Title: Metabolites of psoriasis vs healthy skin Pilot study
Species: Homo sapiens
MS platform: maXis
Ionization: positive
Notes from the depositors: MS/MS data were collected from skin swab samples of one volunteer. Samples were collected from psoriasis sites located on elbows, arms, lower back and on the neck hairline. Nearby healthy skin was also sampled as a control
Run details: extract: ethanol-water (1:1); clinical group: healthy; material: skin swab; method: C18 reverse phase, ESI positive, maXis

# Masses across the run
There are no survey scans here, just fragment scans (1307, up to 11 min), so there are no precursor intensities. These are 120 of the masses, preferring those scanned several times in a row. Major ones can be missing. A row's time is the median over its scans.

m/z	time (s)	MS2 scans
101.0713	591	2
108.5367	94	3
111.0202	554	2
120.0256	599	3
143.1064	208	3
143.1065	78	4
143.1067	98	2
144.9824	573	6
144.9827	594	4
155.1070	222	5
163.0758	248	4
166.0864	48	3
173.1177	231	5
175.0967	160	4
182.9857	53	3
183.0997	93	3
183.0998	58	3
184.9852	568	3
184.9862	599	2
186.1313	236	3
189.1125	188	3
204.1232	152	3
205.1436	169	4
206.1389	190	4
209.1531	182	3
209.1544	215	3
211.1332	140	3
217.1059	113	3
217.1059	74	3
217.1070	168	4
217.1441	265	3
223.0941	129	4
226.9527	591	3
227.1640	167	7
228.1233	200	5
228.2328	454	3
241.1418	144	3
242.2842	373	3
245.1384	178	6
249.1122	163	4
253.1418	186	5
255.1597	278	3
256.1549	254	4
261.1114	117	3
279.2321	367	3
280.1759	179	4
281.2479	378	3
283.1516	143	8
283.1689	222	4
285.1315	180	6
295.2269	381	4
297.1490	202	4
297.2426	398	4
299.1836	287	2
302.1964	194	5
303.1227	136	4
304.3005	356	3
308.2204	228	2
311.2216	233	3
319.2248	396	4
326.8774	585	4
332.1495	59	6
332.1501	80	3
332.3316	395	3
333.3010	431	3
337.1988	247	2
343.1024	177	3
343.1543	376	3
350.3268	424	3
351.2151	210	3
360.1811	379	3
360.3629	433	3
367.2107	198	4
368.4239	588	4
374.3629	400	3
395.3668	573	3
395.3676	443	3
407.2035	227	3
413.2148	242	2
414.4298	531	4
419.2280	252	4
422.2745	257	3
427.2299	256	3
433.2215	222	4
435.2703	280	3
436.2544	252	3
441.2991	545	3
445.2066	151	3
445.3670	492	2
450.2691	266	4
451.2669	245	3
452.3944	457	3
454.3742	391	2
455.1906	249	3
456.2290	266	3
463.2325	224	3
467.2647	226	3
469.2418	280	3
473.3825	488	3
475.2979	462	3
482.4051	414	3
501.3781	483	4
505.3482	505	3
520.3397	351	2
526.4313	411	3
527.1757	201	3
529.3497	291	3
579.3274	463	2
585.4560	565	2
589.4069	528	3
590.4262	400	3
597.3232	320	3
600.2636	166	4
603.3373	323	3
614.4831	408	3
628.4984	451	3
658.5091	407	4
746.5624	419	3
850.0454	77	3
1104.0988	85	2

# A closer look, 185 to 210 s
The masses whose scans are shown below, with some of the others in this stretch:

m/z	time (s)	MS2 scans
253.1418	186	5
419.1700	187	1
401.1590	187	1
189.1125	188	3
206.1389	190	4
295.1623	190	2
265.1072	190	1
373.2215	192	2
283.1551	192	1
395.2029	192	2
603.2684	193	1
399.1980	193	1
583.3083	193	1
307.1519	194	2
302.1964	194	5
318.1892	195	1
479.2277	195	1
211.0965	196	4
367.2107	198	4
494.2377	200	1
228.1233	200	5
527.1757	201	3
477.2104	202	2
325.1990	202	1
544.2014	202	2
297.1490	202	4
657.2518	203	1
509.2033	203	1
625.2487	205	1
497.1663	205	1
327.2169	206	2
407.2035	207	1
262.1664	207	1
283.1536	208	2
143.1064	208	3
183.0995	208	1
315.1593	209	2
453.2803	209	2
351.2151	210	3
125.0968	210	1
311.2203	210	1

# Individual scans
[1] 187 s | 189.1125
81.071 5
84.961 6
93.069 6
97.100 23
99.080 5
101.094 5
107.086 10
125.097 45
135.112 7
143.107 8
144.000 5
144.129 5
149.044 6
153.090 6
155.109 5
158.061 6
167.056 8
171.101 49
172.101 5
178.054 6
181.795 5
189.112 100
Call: Likely formula C9H16O4 ([M+H]+, ion C9H17O4+). A better scan would help confirm this.
Peak assignments: 189.112 C9H17O4+ precursor; 171.101 C9H15O3+ (loss of H2O); 153.090 C9H13O2+ (loss of 2 H2O); 143.107 C8H15O2+ (loss of CH2O2); 125.097 C8H13O+ (loss of CH2O2 + H2O); 107.086 C8H11+; 99.080 C6H11O+ (loss of C3H6O3); 97.100 C7H13+ (loss of C2H4O4); 93.069 C7H9+
Structure candidates for C9H16O4 [M+H]+, most likely first: 0.36 Azelaic acid, O=C(O)CCCCCCCC(=O)O; 0.64 something else

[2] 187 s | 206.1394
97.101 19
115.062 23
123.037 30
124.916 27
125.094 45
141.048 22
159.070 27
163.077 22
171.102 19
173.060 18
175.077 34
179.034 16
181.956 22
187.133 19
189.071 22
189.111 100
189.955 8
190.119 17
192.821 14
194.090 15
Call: Comes out with scan 1, and the two masses fit one molecule, C9H16O4, as [M+H]+ there and [M+NH4]+ here. That would make the ion C9H20NO4+.

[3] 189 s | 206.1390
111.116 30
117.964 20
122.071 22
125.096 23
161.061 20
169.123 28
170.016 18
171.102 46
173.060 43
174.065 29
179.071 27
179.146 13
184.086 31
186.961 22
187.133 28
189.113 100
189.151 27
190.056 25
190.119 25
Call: Comes out with scan 1, and the two masses fit one molecule, C9H16O4, as [M+H]+ there and [M+NH4]+ here. That would make the ion C9H20NO4+.

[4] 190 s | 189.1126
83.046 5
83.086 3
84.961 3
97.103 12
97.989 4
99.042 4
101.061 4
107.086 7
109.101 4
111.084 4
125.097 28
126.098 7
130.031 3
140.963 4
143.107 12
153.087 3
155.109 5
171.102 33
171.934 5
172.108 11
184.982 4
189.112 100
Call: Likely formula C9H16O4 ([M+H]+, ion C9H17O4+).
Peak assignments: 189.112 C9H17O4+ precursor; 171.102 C9H15O3+ (loss of H2O); 143.107 C8H15O2+ (loss of CH2O2); 125.097 C8H13O+ (loss of CH2O2 + H2O); 109.101 C8H13+ (loss of CH4O4); 107.086 C8H11+; 83.086 C6H11+ (loss of C3H6O4)
Structure candidates for C9H16O4 [M+H]+, most likely first: 0.10 Azelaic acid, O=C(O)CCCCCCCC(=O)O; 0.90 something else

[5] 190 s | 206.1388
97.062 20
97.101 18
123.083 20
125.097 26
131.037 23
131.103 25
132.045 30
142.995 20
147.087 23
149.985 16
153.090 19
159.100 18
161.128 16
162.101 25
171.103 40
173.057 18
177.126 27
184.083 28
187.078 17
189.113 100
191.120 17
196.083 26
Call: Comes out with scan 1, and the two masses fit one molecule, C9H16O4, as [M+H]+ there and [M+NH4]+ here. That would make the ion C9H20NO4+.

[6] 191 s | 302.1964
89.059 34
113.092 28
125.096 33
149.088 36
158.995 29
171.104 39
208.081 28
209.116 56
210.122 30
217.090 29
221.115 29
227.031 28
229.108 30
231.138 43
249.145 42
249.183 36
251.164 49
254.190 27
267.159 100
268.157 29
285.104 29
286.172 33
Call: Best ion formula, uncertain: C15H28NO5+. Some main peaks are unassigned, so the spectrum may be mixed.

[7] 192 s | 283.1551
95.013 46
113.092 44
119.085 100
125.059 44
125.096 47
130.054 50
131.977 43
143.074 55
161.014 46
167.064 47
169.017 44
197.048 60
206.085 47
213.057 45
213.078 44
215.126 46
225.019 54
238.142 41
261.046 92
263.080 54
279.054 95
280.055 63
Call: Small ions: 125.096 C8H13O+, 95.013 C5H3O2+.

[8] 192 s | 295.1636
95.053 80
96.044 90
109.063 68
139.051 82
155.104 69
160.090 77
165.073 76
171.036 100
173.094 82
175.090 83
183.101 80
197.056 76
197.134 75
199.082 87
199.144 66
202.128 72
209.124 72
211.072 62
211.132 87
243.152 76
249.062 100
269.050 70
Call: Small ions: 96.044 C5H6NO+.

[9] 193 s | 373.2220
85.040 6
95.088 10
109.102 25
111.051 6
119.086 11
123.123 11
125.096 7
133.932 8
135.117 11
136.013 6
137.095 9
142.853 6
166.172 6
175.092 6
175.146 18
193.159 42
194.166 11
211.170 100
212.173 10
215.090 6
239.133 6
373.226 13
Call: The ion is C19H33O7+. A better scan would help confirm this.
Peak assignments: 373.226 C19H33O7+ precursor; 215.090 C10H15O5+ (loss of C9H18O2); 211.170 C13H23O2+ (loss of C6H10O5); 193.159 C13H21O+ (loss of C6H12O6); 137.095 C9H13O+; 135.117 C10H15+; 125.096 C8H13O+; 119.086 C9H11+

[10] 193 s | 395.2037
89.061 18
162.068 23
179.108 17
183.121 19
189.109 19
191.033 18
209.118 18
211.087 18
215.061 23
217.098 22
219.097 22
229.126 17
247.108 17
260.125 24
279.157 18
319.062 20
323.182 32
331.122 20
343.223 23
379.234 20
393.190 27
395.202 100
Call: The ion is C19H32NaO7+. Another ion of the same compound would help confirm this.

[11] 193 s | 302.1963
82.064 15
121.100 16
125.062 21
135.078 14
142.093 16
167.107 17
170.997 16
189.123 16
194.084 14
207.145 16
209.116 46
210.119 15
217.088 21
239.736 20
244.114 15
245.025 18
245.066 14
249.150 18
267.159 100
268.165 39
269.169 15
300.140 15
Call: Best ion formula, uncertain: C15H28NO5+. Some main peaks are unassigned, so the spectrum may be mixed.

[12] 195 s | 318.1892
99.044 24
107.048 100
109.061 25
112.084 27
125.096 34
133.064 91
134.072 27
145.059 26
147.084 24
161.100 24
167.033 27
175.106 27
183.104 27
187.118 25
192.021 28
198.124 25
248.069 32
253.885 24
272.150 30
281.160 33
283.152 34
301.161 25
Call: Precursor loses H2O + NH3 to 283.152. Small ions: 125.096 C8H13O+, 99.044 C5H7O2+.

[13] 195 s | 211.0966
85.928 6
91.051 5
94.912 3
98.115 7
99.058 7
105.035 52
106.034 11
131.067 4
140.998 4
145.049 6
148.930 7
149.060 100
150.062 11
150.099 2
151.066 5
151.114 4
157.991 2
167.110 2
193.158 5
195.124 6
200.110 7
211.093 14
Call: Tentatively 2-(2-Hydroxyethoxy)ethyl benzoate, O=C(OCCOCCO)c1ccccc1 (C11H14O4, [M+H]+). A better scan would help confirm this.
Peak assignments: 149.060 C9H9O2+ (loss of C2H6O2); 145.049 C6H9O4+ (loss of C5H6)
Structure candidates for C11H14O4 [M+H]+, most likely first: 0.68 2-(2-Hydroxyethoxy)ethyl benzoate, O=C(OCCOCCO)c1ccccc1; 0.32 something else

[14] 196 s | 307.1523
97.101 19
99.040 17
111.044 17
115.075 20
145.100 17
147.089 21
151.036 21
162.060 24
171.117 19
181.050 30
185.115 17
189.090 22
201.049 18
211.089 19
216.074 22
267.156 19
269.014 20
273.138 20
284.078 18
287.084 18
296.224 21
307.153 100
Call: Best ion formula, uncertain: C15H24NaO5+.

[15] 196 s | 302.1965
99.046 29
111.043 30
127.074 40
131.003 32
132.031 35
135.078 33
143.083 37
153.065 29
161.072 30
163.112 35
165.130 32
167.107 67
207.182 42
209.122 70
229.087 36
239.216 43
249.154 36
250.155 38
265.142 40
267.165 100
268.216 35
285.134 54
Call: Best ion formula, uncertain: C15H28NO5+. Some main peaks are unassigned, so the spectrum may be mixed.

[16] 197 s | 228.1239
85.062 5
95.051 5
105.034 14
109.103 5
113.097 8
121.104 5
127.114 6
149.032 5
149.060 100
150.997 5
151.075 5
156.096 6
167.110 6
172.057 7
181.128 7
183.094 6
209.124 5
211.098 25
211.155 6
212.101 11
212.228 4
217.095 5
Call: Likely 2-(2-Hydroxyethoxy)ethyl benzoate, O=C(OCCOCCO)c1ccccc1 (C11H14O4, [M+NH4]+). A better scan would help confirm this.
Peak assignments: 151.075 C9H11O2+ (*CCOC(=O)c1ccccc1); 149.060 C9H9O2+ (*CCOC(=O)c1ccccc1); 113.097 C7H13O+ (loss of C4H5NO3); 105.034 C7H5O+ benzoyl
Structure candidates for C11H14O4 [M+NH4]+, most likely first: 0.71 2-(2-Hydroxyethoxy)ethyl benzoate, O=C(OCCOCCO)c1ccccc1; 0.29 something else

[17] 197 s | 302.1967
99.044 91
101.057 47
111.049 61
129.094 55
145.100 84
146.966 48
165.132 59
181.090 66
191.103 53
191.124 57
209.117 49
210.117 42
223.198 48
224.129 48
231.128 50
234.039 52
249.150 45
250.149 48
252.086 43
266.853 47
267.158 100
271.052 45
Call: The ion is C15H28NO5+. Some main peaks are unassigned, so the spectrum may be mixed.

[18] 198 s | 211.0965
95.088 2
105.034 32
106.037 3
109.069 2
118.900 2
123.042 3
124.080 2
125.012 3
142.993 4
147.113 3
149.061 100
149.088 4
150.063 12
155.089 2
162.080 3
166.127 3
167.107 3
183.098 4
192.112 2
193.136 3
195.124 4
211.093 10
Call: Tentatively 2-(2-Hydroxyethoxy)ethyl benzoate, O=C(OCCOCCO)c1ccccc1 (C11H14O4, [M+H]+). A better scan would help confirm this.
Peak assignments: 149.061 C9H9O2+ (loss of C2H6O2); 105.034 C7H5O+ (loss of C4H10O3)
Structure candidates for C11H14O4 [M+H]+, most likely first: 0.68 2-(2-Hydroxyethoxy)ethyl benzoate, O=C(OCCOCCO)c1ccccc1; 0.32 something else

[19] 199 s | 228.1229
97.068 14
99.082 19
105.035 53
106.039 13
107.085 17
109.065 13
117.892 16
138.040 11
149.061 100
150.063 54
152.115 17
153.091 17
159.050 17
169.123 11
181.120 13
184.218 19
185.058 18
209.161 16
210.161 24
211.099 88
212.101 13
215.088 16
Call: Best ion formula, uncertain: C11H18NO4+.

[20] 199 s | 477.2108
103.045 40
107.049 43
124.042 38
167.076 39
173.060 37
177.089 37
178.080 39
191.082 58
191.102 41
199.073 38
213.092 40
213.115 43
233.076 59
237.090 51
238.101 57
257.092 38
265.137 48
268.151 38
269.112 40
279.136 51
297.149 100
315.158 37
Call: Best ion formula, uncertain: C25H33O9+. A better scan would help confirm this. Some main peaks are unassigned, so the spectrum may be mixed.

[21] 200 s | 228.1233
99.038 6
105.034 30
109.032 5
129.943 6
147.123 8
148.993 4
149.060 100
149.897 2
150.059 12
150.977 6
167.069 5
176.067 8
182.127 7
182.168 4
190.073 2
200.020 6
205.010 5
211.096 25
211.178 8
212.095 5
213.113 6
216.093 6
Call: Likely 2-(2-Hydroxyethoxy)ethyl benzoate, O=C(OCCOCCO)c1ccccc1 (C11H14O4, [M+NH4]+). Class: Benzene and substituted derivatives. A better scan would help confirm this.
Peak assignments: 211.096 C11H15O4+ (loss of NH3); 149.060 C9H9O2+ (*CCOC(=O)c1ccccc1); 105.034 C7H5O+ benzoyl
Structure candidates for C11H14O4 [M+NH4]+, most likely first: 0.71 2-(2-Hydroxyethoxy)ethyl benzoate, O=C(OCCOCCO)c1ccccc1; 0.29 something else

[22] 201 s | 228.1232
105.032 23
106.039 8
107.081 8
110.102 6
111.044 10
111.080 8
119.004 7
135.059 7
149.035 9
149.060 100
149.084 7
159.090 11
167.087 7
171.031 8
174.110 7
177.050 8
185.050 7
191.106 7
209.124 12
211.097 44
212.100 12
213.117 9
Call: The ion is C11H18NO4+.
Peak assignments: 211.097 C11H15O4+ (loss of NH3); 149.060 C9H9O2+; 111.080 C7H11O+ (loss of C4H7NO3); 111.044 C6H7O2+ (loss of C5H11NO2)

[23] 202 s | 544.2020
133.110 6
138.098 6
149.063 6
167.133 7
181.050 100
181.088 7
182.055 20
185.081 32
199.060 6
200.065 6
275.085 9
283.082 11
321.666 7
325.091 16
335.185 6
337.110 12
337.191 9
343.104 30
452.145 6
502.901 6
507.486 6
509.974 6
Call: Likely formula C24H30O13 ([M+NH4]+, ion C24H34NO13+).
Peak assignments: 343.104 C15H19O9+; 335.185 C19H27O5+; 325.091 C15H17O8+; 283.082 C13H15O7+; 199.060 C9H11O5+; 185.081 C9H13O4+; 181.050 C9H9O4+
Structure candidates for C24H30O13 [M+NH4]+, most likely first: 0.19 COc1cc(C(=O)OCC2OC(Oc3cc(OC)c(OC)c(OC)c3)C(O)C(O)C2O)cc(OC)c1O; 0.81 something else

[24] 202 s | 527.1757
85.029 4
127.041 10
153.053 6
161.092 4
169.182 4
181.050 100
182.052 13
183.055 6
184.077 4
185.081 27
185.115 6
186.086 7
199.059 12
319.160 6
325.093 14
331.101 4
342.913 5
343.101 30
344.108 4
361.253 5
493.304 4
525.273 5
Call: Elutes with scan 23, and together they fit one molecule, C24H30O13, as [M+NH4]+ there and [M+H]+ here. That would make the ion C24H31O13+.
Peak assignments: 343.101 C15H19O9+ (loss of C9H12O4); 199.059 C9H11O5+; 185.081 C9H13O4+; 181.050 C9H9O4+
Structure candidates for C24H30O13 [M+H]+, most likely first: 0.20 COc1cc(C(=O)OCC2OC(Oc3cc(OC)c(OC)c(OC)c3)C(O)C(O)C2O)cc(OC)c1O; 0.03 COc1cc(OC)c(OC2OC(COC(=O)c3cc(OC)c(O)c(OC)c3)C(O)C(O)C2O)c(OC)c1 (in silico); 0.77 something else

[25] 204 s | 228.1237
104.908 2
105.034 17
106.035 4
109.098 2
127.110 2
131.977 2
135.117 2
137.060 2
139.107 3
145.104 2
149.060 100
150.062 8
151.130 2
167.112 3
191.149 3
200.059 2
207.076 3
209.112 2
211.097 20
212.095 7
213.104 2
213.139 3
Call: Likely 2-(2-Hydroxyethoxy)ethyl benzoate, O=C(OCCOCCO)c1ccccc1 (C11H14O4, [M+NH4]+). Class: Benzene and substituted derivatives. A better scan would help confirm this.
Peak assignments: 211.097 C11H15O4+ (loss of NH3); 149.060 C9H9O2+ (*CCOC(=O)c1ccccc1); 105.034 C7H5O+ benzoyl
Structure candidates for C11H14O4 [M+NH4]+, most likely first: 0.71 2-(2-Hydroxyethoxy)ethyl benzoate, O=C(OCCOCCO)c1ccccc1; 0.29 something else

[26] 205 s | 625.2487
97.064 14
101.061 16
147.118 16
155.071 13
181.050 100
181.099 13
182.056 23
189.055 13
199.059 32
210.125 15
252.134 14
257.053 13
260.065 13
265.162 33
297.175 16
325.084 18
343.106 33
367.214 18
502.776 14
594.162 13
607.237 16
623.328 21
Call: Formula C30H31F3N8O4 ([M+H]+), rings plus double bonds: 18. No structure assigned.
Peak assignments: 607.237 C30H30F3N8O3+ (loss of H2O); 260.065 C10H9F3N3O2+; 252.134 C12H18N3O3+; 210.125 C7H17FN3O3+; 181.099 C6H14FN2O3+; 181.050 C9H9O4+; 155.071 C5H12FO4+; 147.118 C8H16FO+; 97.064 C6H9O+

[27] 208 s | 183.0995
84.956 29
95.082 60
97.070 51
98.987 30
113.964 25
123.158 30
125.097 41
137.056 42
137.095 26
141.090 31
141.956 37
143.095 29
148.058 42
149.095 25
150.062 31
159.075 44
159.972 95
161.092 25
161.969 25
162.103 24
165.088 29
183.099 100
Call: Precursor loses H2O to 165.088.

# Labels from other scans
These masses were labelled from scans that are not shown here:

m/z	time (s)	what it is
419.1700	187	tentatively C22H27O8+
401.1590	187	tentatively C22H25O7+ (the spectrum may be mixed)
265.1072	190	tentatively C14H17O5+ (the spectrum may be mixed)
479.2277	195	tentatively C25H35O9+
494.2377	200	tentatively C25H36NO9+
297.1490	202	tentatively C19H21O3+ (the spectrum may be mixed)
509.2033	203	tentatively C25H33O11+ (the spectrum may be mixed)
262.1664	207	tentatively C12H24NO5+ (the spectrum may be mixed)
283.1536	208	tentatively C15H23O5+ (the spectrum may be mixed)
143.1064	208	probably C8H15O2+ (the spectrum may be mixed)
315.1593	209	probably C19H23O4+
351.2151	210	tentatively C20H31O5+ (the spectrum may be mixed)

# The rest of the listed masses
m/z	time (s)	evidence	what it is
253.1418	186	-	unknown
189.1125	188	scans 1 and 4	probably C9H16O4 [M+H]+
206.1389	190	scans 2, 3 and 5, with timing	probably [M+NH4]+ of the molecule that gives 189.1125 (C9H16O4)
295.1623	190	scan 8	unknown
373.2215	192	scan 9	probably C19H33O7+
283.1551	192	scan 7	unknown
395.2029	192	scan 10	probably C19H32NaO7+
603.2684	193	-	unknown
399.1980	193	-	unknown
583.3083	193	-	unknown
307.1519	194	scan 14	tentatively C15H24NaO5+
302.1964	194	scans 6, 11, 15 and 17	tentatively C15H28NO5+ (the spectrum may be mixed)
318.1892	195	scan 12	unknown
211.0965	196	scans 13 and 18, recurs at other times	tentatively 2-(2-Hydroxyethoxy)ethyl benzoate, C11H14O4 [M+H]+, usually a lab contaminant (perhaps background, or a peak's tail)
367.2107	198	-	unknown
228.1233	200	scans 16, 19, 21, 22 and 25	likely 2-(2-Hydroxyethoxy)ethyl benzoate, C11H14O4 [M+NH4]+, usually a lab contaminant
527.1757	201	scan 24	probably C24H30O13 [M+H]+
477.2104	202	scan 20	tentatively C25H33O9+ (the spectrum may be mixed)
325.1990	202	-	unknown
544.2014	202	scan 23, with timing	probably [M+NH4]+ of the molecule that gives 527.1757 (C24H30O13)
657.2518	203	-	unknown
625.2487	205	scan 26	probably C30H31F3N8O4 [M+H]+
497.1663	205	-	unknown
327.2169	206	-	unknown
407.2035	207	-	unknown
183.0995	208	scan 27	unknown
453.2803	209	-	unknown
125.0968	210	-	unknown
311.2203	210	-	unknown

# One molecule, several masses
- At 188 s, 2 masses probably come from one molecule, C9H16O4: 189.1125 [M+H]+ and 206.1389 [M+NH4]+.
- At 201 s, 2 masses probably come from one molecule, C24H30O13: 527.1757 [M+H]+ and 544.2014 [M+NH4]+.